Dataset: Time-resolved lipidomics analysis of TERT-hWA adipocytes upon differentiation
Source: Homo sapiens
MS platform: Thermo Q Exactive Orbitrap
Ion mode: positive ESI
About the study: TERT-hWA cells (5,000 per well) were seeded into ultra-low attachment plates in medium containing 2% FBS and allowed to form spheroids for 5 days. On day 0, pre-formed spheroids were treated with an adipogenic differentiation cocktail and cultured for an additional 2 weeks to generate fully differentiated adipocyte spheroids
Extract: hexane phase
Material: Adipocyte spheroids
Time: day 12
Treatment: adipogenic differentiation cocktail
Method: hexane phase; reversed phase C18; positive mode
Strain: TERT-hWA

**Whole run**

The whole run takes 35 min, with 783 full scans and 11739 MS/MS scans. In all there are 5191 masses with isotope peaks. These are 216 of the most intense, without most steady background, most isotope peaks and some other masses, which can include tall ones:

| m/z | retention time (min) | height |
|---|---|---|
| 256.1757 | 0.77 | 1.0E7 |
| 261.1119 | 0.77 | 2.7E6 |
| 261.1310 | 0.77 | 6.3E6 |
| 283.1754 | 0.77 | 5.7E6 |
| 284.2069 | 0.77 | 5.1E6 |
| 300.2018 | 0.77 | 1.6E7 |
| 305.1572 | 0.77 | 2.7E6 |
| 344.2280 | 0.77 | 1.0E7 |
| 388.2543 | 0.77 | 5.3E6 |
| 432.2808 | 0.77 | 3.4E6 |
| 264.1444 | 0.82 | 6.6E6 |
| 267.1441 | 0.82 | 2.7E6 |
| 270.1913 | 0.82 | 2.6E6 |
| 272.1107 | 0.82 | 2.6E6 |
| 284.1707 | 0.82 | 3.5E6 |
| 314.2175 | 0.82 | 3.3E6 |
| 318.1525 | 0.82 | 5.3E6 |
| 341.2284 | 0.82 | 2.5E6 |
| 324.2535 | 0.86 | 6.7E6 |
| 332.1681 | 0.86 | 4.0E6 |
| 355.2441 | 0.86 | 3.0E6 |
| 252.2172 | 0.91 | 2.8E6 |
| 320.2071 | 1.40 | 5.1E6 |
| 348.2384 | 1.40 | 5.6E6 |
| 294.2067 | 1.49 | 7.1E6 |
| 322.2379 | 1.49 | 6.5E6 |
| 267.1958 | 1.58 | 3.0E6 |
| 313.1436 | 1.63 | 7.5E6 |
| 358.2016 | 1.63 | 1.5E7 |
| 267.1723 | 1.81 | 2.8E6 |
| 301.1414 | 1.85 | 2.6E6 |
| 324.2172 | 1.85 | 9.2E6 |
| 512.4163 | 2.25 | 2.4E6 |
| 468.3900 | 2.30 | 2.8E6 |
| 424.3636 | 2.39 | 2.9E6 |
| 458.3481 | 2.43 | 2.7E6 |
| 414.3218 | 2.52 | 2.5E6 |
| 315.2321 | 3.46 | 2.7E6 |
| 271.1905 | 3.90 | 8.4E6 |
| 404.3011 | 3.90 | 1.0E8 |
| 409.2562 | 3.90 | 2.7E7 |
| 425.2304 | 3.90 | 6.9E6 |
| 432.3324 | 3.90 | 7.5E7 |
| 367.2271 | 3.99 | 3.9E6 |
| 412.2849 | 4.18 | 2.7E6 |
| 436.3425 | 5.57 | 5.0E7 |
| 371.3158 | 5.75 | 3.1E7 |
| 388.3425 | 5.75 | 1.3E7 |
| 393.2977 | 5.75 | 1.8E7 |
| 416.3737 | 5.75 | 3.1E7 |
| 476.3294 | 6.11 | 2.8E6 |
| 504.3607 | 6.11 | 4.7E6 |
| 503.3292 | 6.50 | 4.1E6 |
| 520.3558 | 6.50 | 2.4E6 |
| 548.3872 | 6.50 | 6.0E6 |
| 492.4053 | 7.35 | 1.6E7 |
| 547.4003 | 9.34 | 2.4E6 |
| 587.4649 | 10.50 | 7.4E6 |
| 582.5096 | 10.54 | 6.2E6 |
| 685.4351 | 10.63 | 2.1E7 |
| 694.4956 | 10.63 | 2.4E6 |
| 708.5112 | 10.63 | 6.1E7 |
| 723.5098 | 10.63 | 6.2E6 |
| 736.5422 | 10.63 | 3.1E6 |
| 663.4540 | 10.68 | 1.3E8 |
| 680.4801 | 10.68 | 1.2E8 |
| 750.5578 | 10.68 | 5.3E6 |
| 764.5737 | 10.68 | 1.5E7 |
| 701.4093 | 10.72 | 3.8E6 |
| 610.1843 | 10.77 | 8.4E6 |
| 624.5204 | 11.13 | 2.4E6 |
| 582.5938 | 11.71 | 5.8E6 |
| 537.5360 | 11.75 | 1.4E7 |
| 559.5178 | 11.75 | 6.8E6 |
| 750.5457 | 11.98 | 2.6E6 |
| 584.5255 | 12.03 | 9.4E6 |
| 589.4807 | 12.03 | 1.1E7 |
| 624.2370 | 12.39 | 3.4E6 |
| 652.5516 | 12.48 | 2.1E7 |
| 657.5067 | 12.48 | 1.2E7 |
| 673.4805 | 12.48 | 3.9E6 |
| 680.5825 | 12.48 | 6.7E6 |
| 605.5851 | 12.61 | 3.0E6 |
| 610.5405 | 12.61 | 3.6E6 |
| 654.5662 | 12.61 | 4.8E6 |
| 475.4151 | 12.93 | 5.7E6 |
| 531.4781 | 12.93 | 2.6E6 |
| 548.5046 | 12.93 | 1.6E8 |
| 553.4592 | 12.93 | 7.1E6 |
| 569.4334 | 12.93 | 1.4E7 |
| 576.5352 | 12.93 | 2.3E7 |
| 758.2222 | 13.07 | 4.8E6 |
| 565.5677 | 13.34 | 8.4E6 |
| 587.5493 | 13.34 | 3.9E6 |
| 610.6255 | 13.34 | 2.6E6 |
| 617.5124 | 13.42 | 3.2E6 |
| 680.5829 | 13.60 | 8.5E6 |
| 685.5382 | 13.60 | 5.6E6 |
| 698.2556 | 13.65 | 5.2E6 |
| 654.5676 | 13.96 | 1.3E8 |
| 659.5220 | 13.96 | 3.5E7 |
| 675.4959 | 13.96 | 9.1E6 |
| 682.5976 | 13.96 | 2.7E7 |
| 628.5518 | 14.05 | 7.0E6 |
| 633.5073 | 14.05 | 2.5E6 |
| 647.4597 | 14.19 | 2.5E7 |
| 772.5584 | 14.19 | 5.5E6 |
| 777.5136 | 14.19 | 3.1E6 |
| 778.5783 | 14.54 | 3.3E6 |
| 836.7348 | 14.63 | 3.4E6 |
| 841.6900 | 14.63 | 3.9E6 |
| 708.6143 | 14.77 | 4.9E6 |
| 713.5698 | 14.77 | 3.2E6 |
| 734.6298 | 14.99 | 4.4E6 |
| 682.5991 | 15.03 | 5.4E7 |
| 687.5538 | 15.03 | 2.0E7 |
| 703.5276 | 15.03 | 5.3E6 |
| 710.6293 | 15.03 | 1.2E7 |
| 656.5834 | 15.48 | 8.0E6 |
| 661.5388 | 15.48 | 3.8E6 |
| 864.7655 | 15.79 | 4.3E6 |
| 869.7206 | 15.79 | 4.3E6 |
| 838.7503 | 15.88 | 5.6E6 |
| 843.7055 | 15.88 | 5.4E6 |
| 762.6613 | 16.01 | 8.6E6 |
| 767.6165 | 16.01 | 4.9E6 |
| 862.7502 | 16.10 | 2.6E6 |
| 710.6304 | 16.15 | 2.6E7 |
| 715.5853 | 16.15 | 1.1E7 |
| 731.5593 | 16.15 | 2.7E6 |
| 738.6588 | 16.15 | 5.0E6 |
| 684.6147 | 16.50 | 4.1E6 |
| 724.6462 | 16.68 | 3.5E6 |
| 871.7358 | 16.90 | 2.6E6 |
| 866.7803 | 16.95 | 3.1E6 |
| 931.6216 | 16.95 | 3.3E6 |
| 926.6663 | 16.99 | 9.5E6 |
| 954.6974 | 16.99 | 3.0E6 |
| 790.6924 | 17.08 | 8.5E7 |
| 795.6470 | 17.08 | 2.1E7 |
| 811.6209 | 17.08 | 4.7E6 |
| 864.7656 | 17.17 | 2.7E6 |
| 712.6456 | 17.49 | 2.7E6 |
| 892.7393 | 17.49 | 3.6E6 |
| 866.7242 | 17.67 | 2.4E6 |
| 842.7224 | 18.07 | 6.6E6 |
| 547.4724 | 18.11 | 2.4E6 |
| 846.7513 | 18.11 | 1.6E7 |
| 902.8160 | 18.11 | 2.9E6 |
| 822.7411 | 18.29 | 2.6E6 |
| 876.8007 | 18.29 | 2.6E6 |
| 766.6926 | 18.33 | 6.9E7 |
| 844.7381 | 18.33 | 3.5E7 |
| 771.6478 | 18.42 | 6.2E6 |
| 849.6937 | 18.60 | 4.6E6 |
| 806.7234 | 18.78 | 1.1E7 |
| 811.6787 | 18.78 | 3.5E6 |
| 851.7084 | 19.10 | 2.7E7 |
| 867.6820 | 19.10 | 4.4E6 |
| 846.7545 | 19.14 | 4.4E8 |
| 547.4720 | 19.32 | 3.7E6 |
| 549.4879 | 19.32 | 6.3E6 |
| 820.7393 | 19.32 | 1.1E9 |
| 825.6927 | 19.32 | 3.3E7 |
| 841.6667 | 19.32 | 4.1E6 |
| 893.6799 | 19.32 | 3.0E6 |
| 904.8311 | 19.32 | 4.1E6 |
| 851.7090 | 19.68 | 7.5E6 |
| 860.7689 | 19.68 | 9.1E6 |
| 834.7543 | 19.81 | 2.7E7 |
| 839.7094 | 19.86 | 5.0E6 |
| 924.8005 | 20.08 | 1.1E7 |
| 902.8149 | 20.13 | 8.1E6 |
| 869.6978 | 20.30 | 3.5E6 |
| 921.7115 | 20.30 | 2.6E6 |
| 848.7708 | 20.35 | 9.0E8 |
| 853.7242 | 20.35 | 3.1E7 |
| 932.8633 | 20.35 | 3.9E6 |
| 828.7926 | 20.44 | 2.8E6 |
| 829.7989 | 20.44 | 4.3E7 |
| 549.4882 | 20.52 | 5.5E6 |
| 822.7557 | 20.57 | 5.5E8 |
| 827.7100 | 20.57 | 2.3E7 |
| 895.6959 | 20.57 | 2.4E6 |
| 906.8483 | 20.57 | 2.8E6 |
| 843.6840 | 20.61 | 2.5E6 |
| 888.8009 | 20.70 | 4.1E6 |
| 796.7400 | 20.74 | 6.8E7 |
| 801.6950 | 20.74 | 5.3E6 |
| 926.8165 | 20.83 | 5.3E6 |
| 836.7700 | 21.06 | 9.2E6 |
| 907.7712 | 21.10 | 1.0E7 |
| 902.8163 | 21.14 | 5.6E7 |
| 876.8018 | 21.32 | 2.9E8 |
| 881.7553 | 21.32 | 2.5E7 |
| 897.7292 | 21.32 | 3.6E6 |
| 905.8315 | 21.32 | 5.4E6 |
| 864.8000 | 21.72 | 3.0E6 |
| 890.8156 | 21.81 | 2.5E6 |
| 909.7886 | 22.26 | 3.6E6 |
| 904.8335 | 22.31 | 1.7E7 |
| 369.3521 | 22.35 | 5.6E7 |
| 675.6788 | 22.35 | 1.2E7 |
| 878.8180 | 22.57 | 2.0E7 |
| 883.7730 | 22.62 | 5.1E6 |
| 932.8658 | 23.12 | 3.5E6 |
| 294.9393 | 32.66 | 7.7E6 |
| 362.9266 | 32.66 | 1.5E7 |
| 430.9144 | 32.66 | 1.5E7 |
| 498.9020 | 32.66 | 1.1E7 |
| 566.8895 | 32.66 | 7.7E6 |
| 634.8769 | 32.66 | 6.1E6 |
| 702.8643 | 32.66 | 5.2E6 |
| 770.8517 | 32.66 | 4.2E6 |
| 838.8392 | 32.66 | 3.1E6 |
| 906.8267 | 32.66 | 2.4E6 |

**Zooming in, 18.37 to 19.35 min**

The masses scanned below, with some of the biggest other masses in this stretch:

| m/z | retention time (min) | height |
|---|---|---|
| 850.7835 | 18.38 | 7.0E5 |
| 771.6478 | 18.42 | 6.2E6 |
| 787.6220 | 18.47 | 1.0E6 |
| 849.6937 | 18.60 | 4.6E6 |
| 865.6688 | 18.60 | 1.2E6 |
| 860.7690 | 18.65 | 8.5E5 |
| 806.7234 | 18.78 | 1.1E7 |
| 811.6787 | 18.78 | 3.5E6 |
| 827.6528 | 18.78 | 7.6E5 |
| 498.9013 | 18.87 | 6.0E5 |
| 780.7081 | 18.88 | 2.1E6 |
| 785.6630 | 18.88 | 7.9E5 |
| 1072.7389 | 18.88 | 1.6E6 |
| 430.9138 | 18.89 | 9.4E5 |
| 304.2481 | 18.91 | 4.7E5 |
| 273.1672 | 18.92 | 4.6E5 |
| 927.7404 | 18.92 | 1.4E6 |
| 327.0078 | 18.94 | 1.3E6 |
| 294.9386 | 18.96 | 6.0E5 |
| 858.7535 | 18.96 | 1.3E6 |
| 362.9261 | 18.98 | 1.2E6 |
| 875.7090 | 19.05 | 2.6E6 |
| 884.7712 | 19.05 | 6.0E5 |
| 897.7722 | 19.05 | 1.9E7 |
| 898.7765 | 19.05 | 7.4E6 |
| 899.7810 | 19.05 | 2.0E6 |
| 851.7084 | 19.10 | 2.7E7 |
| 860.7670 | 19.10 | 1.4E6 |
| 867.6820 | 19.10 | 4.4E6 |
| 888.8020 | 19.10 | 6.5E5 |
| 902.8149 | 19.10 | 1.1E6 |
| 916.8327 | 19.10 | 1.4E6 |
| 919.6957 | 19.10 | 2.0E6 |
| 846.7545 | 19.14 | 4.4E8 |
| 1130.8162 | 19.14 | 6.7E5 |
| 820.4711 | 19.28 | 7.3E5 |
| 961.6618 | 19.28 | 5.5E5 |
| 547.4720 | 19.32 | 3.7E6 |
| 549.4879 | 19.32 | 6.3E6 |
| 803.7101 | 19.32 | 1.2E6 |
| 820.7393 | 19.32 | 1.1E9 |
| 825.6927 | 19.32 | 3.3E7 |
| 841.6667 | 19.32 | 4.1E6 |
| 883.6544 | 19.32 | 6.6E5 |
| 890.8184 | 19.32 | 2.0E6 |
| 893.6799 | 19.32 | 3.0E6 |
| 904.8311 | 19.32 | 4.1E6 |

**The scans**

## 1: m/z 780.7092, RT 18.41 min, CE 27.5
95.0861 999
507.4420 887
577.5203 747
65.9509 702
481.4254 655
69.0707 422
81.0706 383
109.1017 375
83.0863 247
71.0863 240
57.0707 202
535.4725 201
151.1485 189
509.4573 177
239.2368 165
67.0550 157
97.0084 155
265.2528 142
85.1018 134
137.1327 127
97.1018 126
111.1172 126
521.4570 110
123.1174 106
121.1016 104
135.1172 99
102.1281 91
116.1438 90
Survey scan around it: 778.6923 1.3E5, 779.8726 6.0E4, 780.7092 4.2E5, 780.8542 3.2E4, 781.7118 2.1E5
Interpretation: Level 3: TG 45:1 | C48H90O6 | [M+NH4]+. Sum composition; the individual chains are not resolved.
Fragment ions:
  577.5203: C37H69O4+
  535.4725: C34H63O4+
  521.4570: C33H61O4+
  509.4573: C32H61O4+
  507.4420: C32H59O4+
  481.4254: C30H57O4+
  265.2528: C18H33O+
  151.1485: C11H19+
  137.1327: C10H17+
  135.1172: C10H15+
  123.1174: C9H15+
  121.1016: C9H13+
  116.1438: C7H18N+
  111.1172: C8H15+
  109.1017: C8H13+
  102.1281: C6H16N+
  97.1018: C7H13+
  95.0861: C7H11+
  85.1018: C6H13+
  83.0863: C6H11+
  81.0706: C6H9+
  71.0863: C5H11+
  69.0707: C5H9+
  67.0550: C5H7+
  57.0707: C4H9+

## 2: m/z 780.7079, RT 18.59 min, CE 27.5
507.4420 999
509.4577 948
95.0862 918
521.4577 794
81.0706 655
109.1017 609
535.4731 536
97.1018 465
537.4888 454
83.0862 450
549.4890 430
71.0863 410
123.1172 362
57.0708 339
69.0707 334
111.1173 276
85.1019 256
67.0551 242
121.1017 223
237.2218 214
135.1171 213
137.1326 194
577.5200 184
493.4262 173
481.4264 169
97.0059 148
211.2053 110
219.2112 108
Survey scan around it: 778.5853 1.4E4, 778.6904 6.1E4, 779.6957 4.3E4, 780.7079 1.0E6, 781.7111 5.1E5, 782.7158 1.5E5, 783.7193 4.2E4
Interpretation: [M+NH4]+ of TG 45:1, C48H90O6 (rule-based lipid annotation).
Fragment ions:
  577.5200: C37H69O4+
  549.4890: C35H65O4+
  537.4888: C34H65O4+
  535.4731: C34H63O4+
  521.4577: C33H61O4+
  509.4577: C32H61O4+
  507.4420: C32H59O4+
  493.4262: C31H57O4+
  481.4264: C30H57O4+
  237.2218: C16H29O+
  219.2112: C16H27+
  137.1326: C10H17+
  135.1171: C10H15+
  123.1172: C9H15+
  121.1017: C9H13+
  111.1173: C8H15+
  109.1017: C8H13+
  97.1018: C7H13+
  95.0862: C7H11+
  85.1019: C6H13+
  83.0862: C6H11+
  81.0706: C6H9+
  71.0863: C5H11+
  69.0707: C5H9+
  67.0551: C5H7+
  57.0708: C4H9+

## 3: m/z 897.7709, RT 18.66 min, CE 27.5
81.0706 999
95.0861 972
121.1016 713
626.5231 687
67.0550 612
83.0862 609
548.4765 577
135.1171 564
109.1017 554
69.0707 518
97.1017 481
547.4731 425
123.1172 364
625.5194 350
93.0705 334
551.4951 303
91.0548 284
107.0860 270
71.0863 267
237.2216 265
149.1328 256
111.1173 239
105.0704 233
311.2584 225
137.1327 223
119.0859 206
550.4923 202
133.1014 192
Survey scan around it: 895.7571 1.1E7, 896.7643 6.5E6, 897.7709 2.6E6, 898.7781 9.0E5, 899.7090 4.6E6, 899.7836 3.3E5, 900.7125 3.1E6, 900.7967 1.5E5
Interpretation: Tentative composition C57H102NO6+. What was isolated is the M+1 isotope of that ion. Confidence 0.90.

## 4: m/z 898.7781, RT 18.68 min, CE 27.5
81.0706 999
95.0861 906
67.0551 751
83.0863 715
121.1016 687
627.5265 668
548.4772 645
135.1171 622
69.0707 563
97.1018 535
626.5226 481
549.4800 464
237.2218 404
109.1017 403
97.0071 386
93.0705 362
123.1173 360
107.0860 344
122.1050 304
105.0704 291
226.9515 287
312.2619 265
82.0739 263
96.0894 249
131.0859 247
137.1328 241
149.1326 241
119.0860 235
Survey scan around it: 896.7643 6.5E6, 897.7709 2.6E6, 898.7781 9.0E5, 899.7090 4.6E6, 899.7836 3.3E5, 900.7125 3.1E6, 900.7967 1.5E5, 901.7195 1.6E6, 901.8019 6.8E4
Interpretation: Tentative composition C57H102NO6+. What was isolated is the M+2 isotope of that ion. Confidence 0.89.

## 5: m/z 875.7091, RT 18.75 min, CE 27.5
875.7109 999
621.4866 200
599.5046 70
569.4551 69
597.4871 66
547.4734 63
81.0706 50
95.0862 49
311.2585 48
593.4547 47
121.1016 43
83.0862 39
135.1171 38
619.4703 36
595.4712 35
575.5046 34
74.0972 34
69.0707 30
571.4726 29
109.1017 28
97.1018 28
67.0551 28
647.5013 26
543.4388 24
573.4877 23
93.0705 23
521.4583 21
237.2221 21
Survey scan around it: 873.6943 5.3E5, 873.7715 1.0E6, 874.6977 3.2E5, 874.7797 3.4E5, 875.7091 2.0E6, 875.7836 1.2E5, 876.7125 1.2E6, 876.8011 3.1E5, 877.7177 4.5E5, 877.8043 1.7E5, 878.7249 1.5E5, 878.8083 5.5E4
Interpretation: Ion C55H96NaO6+, likely [M+Na]+ of C55H96O6; structure open. This scan alone may not settle the call. Confidence 0.89.
Fragment ions:
  875.7109: precursor
  647.5013: C41H68NaO4+
  621.4866: C39H66NaO4+
  619.4703: C39H64NaO4+
  597.4871: C37H66NaO4+
  595.4712: C37H64NaO4+
  593.4547: C37H62NaO4+
  569.4551: C35H62NaO4+
  543.4388: C33H60NaO4+
  237.2221: C16H29O+
  135.1171: C10H15+
  121.1016: C9H13+
  109.1017: C8H13+
  97.1018: C7H13+
  95.0862: C7H11+
  93.0705: C7H9+
  83.0862: C6H11+
  81.0706: C6H9+
  69.0707: C5H9+
  67.0551: C5H7+

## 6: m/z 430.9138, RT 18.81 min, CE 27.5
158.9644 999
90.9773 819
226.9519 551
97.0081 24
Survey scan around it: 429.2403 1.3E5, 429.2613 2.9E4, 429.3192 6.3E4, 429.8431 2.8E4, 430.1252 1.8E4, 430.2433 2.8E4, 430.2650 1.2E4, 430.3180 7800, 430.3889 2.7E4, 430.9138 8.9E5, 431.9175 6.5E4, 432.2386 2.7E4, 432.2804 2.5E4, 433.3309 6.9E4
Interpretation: Likely salt cluster ion. Confidence 0.84.

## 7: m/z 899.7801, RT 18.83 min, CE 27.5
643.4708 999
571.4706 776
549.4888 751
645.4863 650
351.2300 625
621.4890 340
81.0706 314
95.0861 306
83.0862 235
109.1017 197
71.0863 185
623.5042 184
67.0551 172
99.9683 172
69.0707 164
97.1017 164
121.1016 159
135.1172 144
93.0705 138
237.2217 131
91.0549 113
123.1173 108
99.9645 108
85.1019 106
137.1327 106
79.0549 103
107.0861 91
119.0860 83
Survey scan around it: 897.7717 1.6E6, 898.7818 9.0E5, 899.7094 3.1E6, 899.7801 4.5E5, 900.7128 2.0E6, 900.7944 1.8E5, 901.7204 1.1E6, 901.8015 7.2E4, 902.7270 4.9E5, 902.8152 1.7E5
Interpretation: Composition C56H103N2O6+; not identified further. This ion alone may not settle the call. Confidence 0.95. The spectrum may be mixed.
Fragment ions:
  645.4863: C38H65N2O6+
  623.5042: C36H67N2O6+
  621.4890: C36H65N2O6+
  571.4706: C32H63N2O6+
  351.2300: C19H31N2O4+
  237.2217: C16H29O+
  137.1327: C10H17+
  135.1172: C10H15+
  123.1173: C9H15+
  121.1016: C9H13+
  119.0860: C9H11+
  109.1017: C8H13+
  107.0861: C8H11+
  97.1017: C7H13+
  95.0861: C7H11+
  93.0705: C7H9+
  91.0549: C7H7+
  85.1019: C6H13+
  83.0862: C6H11+
  81.0706: C6H9+
  79.0549: C6H7+
  71.0863: C5H11+
  69.0707: C5H9+
  67.0551: C5H7+

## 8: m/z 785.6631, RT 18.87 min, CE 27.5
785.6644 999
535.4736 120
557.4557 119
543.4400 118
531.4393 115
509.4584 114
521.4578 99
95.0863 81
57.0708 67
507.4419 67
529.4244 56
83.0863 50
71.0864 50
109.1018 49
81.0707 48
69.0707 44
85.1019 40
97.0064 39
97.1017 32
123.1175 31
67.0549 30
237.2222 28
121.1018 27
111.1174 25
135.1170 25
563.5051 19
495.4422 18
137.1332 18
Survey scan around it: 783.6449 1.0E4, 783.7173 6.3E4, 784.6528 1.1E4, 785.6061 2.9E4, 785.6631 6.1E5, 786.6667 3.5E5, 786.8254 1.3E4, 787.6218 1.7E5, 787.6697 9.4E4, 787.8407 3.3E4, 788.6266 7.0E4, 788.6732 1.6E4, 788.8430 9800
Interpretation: This mass peaks at the same time as that of scan 1, and the two masses fit one molecule, C48H90O6, as [M+NH4]+ there and [M+Na]+ here. The ion is then C48H90NaO6+.
Fragment ions:
  785.6644: precursor
  557.4557: C34H62NaO4+
  543.4400: C33H60NaO4+
  531.4393: C32H60NaO4+
  529.4244: C32H58NaO4+
  237.2222: C16H29O+
  137.1332: C10H17+
  135.1170: C10H15+
  123.1175: C9H15+
  121.1018: C9H13+
  111.1174: C8H15+
  109.1018: C8H13+
  97.1017: C7H13+
  95.0863: C7H11+
  85.1019: C6H13+
  83.0863: C6H11+
  81.0707: C6H9+
  71.0864: C5H11+
  69.0707: C5H9+
  67.0549: C5H7+
  57.0708: C4H9+

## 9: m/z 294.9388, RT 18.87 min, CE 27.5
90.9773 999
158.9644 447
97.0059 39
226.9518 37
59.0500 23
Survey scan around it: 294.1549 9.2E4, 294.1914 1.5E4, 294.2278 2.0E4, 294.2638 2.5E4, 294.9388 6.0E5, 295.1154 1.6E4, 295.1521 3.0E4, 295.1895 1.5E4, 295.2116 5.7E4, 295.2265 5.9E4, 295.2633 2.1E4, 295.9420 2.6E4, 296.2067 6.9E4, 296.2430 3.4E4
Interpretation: Likely salt cluster ion. Confidence 0.80.

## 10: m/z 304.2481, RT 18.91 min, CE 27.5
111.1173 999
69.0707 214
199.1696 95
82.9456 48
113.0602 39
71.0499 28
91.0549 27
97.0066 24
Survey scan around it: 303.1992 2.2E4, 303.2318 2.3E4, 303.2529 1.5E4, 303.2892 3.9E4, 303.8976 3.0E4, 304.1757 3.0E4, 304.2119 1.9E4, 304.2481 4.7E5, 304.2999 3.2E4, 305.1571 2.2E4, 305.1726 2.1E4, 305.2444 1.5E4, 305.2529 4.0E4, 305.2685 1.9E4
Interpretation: Likely 2,2,4-Trimethyl-1,3-pentadienol diisobutyrate, CC(C)C(=O)OCC(C)(C)C(OC(=O)C(C)C)C(C)C (C16H30O4, [M+NH4]+). Confidence 0.88.
Fragment ions:
  199.1696: C12H23O2+
  111.1173: C8H15+
  69.0707: C5H9+
Structure candidates for C16H30O4 [M+NH4]+, most likely first:
  2,2,4-Trimethyl-1,3-pentadienol diisobutyrate, CC(C)C(=O)OCC(C)(C)C(OC(=O)C(C)C)C(C)C: 88%
  (3-butanoyloxy-2,2,4-trimethylpentyl) butanoate, CCCC(=O)OCC(C)(C)C(OC(=O)CCC)C(C)C: 4%
  something else: 8%

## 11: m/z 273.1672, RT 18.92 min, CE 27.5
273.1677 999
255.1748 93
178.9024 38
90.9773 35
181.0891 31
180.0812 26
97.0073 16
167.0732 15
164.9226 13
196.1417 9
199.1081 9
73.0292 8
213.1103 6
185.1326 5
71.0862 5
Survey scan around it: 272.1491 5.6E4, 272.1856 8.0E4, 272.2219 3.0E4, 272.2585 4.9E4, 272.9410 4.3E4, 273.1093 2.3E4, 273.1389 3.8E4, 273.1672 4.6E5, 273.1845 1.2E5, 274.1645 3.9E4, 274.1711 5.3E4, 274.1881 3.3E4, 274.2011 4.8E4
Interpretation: Composition C12H26NaO5+; not identified further. This ion alone may not settle the call.

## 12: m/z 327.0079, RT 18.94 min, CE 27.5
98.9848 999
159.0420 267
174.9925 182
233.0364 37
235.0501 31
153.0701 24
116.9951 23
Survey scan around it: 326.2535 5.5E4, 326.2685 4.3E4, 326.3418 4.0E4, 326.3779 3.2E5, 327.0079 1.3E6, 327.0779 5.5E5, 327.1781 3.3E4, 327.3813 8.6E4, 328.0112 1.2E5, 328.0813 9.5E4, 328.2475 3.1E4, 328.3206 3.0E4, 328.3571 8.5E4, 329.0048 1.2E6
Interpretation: Tentative composition C9H19Cl3O4P+.

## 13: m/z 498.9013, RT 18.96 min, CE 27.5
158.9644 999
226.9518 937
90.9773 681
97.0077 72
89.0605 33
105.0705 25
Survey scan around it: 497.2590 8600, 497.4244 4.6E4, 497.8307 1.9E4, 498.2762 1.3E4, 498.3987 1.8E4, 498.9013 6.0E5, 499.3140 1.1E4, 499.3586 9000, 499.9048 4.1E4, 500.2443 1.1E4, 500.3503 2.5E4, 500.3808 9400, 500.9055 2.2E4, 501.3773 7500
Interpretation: Likely salt cluster ion. Confidence 0.96.

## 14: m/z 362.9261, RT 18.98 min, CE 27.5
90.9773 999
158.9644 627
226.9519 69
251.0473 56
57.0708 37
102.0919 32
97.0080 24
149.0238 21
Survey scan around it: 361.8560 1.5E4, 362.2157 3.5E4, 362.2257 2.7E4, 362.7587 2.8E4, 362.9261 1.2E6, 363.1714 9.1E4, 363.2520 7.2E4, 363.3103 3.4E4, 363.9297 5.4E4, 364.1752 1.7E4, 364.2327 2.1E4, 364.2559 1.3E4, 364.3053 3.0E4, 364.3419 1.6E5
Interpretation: Likely salt cluster ion. Confidence 0.94.

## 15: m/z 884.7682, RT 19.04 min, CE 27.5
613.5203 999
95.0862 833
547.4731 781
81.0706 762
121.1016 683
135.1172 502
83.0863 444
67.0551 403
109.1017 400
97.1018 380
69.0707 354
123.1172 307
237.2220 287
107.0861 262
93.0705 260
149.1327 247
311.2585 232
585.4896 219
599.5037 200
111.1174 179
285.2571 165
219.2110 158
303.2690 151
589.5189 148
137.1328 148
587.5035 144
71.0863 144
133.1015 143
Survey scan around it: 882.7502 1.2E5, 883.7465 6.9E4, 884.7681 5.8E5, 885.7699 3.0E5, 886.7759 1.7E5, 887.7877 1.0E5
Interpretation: Level 3: TG 53:5 | C56H98O6 | [M+NH4]+. Sum composition; the individual chains are not resolved.
Fragment ions:
  613.5203: C40H69O4+
  599.5037: C39H67O4+
  589.5189: C38H69O4+
  587.5035: C38H67O4+
  585.4896: C38H65O4+
  547.4731: C35H63O4+
  311.2585: C19H35O3+
  303.2690: C21H35O+
  237.2220: C16H29O+
  219.2110: C16H27+
  149.1327: C11H17+
  137.1328: C10H17+
  135.1172: C10H15+
  133.1015: C10H13+
  123.1172: C9H15+
  121.1016: C9H13+
  111.1174: C8H15+
  109.1017: C8H13+
  107.0861: C8H11+
  97.1018: C7H13+
  95.0862: C7H11+
  93.0705: C7H9+
  83.0863: C6H11+
  81.0706: C6H9+
  71.0863: C5H11+
  69.0707: C5H9+
  67.0551: C5H7+

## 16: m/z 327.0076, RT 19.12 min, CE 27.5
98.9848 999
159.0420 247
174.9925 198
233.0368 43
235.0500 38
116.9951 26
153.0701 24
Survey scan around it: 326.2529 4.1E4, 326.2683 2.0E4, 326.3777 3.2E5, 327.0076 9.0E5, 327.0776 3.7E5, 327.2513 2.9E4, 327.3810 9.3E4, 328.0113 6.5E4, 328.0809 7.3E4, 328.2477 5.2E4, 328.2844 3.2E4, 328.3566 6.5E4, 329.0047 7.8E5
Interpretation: Tentative composition C9H19Cl3O4P+.

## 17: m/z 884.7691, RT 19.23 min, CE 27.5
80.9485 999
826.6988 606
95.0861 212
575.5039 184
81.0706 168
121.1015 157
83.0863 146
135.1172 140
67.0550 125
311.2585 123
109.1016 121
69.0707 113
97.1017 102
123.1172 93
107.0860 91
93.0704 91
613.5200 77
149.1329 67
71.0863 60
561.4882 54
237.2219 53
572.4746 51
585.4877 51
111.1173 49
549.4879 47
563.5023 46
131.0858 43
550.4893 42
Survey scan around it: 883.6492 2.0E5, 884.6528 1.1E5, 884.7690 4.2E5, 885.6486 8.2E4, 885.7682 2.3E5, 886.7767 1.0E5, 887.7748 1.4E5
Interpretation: Tentative composition C56H102NO6+. Confidence 0.86.
Fragment ions:
  826.6988: C52H92NO6+ (loss of C4H10)
  613.5200: C40H69O4+
  585.4877: C38H65O4+
  575.5039: C37H67O4+
  561.4882: C36H65O4+
  549.4879: C35H65O4+
  311.2585: C19H35O3+
  237.2219: C16H29O+
  149.1329: C11H17+
  135.1172: C10H15+
  131.0858: C10H11+
  123.1172: C9H15+
  121.1015: C9H13+
  111.1173: C8H15+
  109.1016: C8H13+
  107.0860: C8H11+
  97.1017: C7H13+
  95.0861: C7H11+
  93.0704: C7H9+
  83.0863: C6H11+
  81.0706: C6H9+
  71.0863: C5H11+
  69.0707: C5H9+
  67.0550: C5H7+

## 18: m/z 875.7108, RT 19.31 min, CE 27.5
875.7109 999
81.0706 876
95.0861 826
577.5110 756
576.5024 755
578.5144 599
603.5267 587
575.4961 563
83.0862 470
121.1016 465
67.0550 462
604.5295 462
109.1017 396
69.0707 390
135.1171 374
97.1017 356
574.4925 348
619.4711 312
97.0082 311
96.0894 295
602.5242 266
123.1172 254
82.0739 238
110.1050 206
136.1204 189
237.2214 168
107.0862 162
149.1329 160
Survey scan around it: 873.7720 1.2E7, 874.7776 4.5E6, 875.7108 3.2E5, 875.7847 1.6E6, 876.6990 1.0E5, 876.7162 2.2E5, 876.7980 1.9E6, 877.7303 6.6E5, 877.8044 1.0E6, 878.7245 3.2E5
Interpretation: Ion C55H96NaO6+, likely [M+Na]+ of C55H96O6; structure open. Confidence 0.83. Likely class: Glycerolipids. This scan alone may not settle the call. The spectrum may be mixed.
Fragment ions:
  875.7109: precursor
  619.4711: C39H64NaO4+
  237.2214: C16H29O+
  149.1329: C11H17+
  135.1171: C10H15+
  123.1172: C9H15+
  121.1016: C9H13+
  109.1017: C8H13+
  107.0862: C8H11+
  97.1017: C7H13+
  95.0861: C7H11+
  83.0862: C6H11+
  81.0706: C6H9+
  69.0707: C5H9+
  67.0550: C5H7+

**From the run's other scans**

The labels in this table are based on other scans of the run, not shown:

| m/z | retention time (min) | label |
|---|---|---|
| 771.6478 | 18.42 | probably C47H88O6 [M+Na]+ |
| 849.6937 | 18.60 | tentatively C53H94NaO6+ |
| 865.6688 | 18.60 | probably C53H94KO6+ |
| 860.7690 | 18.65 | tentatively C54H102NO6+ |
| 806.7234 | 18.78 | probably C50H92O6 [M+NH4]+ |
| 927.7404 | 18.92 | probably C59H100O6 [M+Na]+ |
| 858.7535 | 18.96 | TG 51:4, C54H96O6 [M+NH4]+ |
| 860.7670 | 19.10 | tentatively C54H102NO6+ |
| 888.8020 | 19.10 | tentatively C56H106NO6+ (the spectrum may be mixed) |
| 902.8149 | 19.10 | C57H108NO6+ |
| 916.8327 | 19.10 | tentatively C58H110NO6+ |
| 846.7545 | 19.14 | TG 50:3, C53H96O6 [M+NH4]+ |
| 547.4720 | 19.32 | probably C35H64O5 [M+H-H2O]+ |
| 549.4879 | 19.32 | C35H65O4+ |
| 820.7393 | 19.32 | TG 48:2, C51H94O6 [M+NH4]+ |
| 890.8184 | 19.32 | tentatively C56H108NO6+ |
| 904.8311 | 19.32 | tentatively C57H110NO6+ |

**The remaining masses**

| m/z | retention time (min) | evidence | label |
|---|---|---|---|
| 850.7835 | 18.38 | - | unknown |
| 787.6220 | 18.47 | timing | probably [M+K]+ of the molecule that gives 771.6478 (C47H88O6) |
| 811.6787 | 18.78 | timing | probably [M+Na]+ of the molecule that gives 806.7234 (C50H92O6) |
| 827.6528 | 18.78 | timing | probably [M+K]+ of the molecule that gives 806.7234 (C50H92O6) |
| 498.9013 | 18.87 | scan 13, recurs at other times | probably a salt cluster ion (perhaps background, or a peak's tail) |
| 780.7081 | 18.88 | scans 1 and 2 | TG 45:1, C48H90O6 [M+NH4]+ |
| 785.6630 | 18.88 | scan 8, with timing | probably [M+Na]+ of the molecule that gives 780.7081 (TG 45:1) |
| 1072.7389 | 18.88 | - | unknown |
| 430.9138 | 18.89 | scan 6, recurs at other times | probably a salt cluster ion (perhaps background, or a peak's tail) |
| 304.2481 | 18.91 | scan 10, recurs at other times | likely 2,2,4-Trimethyl-1,3-pentadienol diisobutyrate, C16H30O4 [M+NH4]+, usually a lab contaminant (perhaps background, or a peak's tail) |
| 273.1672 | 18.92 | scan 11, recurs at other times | probably C12H26NaO5+ (perhaps background, or a peak's tail) |
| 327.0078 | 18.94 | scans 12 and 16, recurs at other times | tentatively C9H19Cl3O4P+ (perhaps background, or a peak's tail) |
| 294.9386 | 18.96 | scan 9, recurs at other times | probably a salt cluster ion (perhaps background, or a peak's tail) |
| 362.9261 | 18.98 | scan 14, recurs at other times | probably a salt cluster ion (perhaps background, or a peak's tail) |
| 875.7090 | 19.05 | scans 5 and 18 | probably C55H96O6 [M+Na]+ |
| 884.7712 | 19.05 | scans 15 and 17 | TG 53:5, C56H98O6 [M+NH4]+ |
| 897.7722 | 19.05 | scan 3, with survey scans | probably an isotope peak of 896.7689 |
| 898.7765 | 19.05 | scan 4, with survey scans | probably an isotope peak of 896.7689 |
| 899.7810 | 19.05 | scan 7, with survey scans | probably an isotope peak of 896.7689, and not the ion that its scan alone suggests |
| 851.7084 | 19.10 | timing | probably [M+Na]+ of the molecule that gives 846.7545 (TG 50:3) |
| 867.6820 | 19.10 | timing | probably [M+K]+ of the molecule that gives 846.7545 (TG 50:3) |
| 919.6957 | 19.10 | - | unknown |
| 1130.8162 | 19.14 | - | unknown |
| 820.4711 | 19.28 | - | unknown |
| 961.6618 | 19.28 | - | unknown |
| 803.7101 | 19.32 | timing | probably [M+H]+ of the molecule that gives 820.7393 (TG 48:2) |
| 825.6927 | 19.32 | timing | probably [M+Na]+ of the molecule that gives 820.7393 (TG 48:2) |
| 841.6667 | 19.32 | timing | probably [M+K]+ of the molecule that gives 820.7393 (TG 48:2) |
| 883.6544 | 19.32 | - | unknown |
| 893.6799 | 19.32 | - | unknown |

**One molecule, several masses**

- At 18.42 min, 2 masses probably come from one molecule, C47H88O6: 771.6478 [M+Na]+ and 787.6220 [M+K]+.
- At 18.78 min, 3 masses probably come from one molecule, C50H92O6: 806.7234 [M+NH4]+, 811.6787 [M+Na]+ and 827.6528 [M+K]+.
- At 18.88 min, 2 masses probably come from one molecule, TG 45:1 (C48H90O6): 780.7081 [M+NH4]+ and 785.6630 [M+Na]+.
- At 19.14 min, 3 masses probably come from one molecule, TG 50:3 (C53H96O6): 846.7545 [M+NH4]+, 851.7084 [M+Na]+ and 867.6820 [M+K]+.
- At 19.32 min, 4 masses probably come from one molecule, TG 48:2 (C51H94O6): 820.7393 [M+NH4]+, 803.7101 [M+H]+, 825.6927 [M+Na]+ and 841.6667 [M+K]+.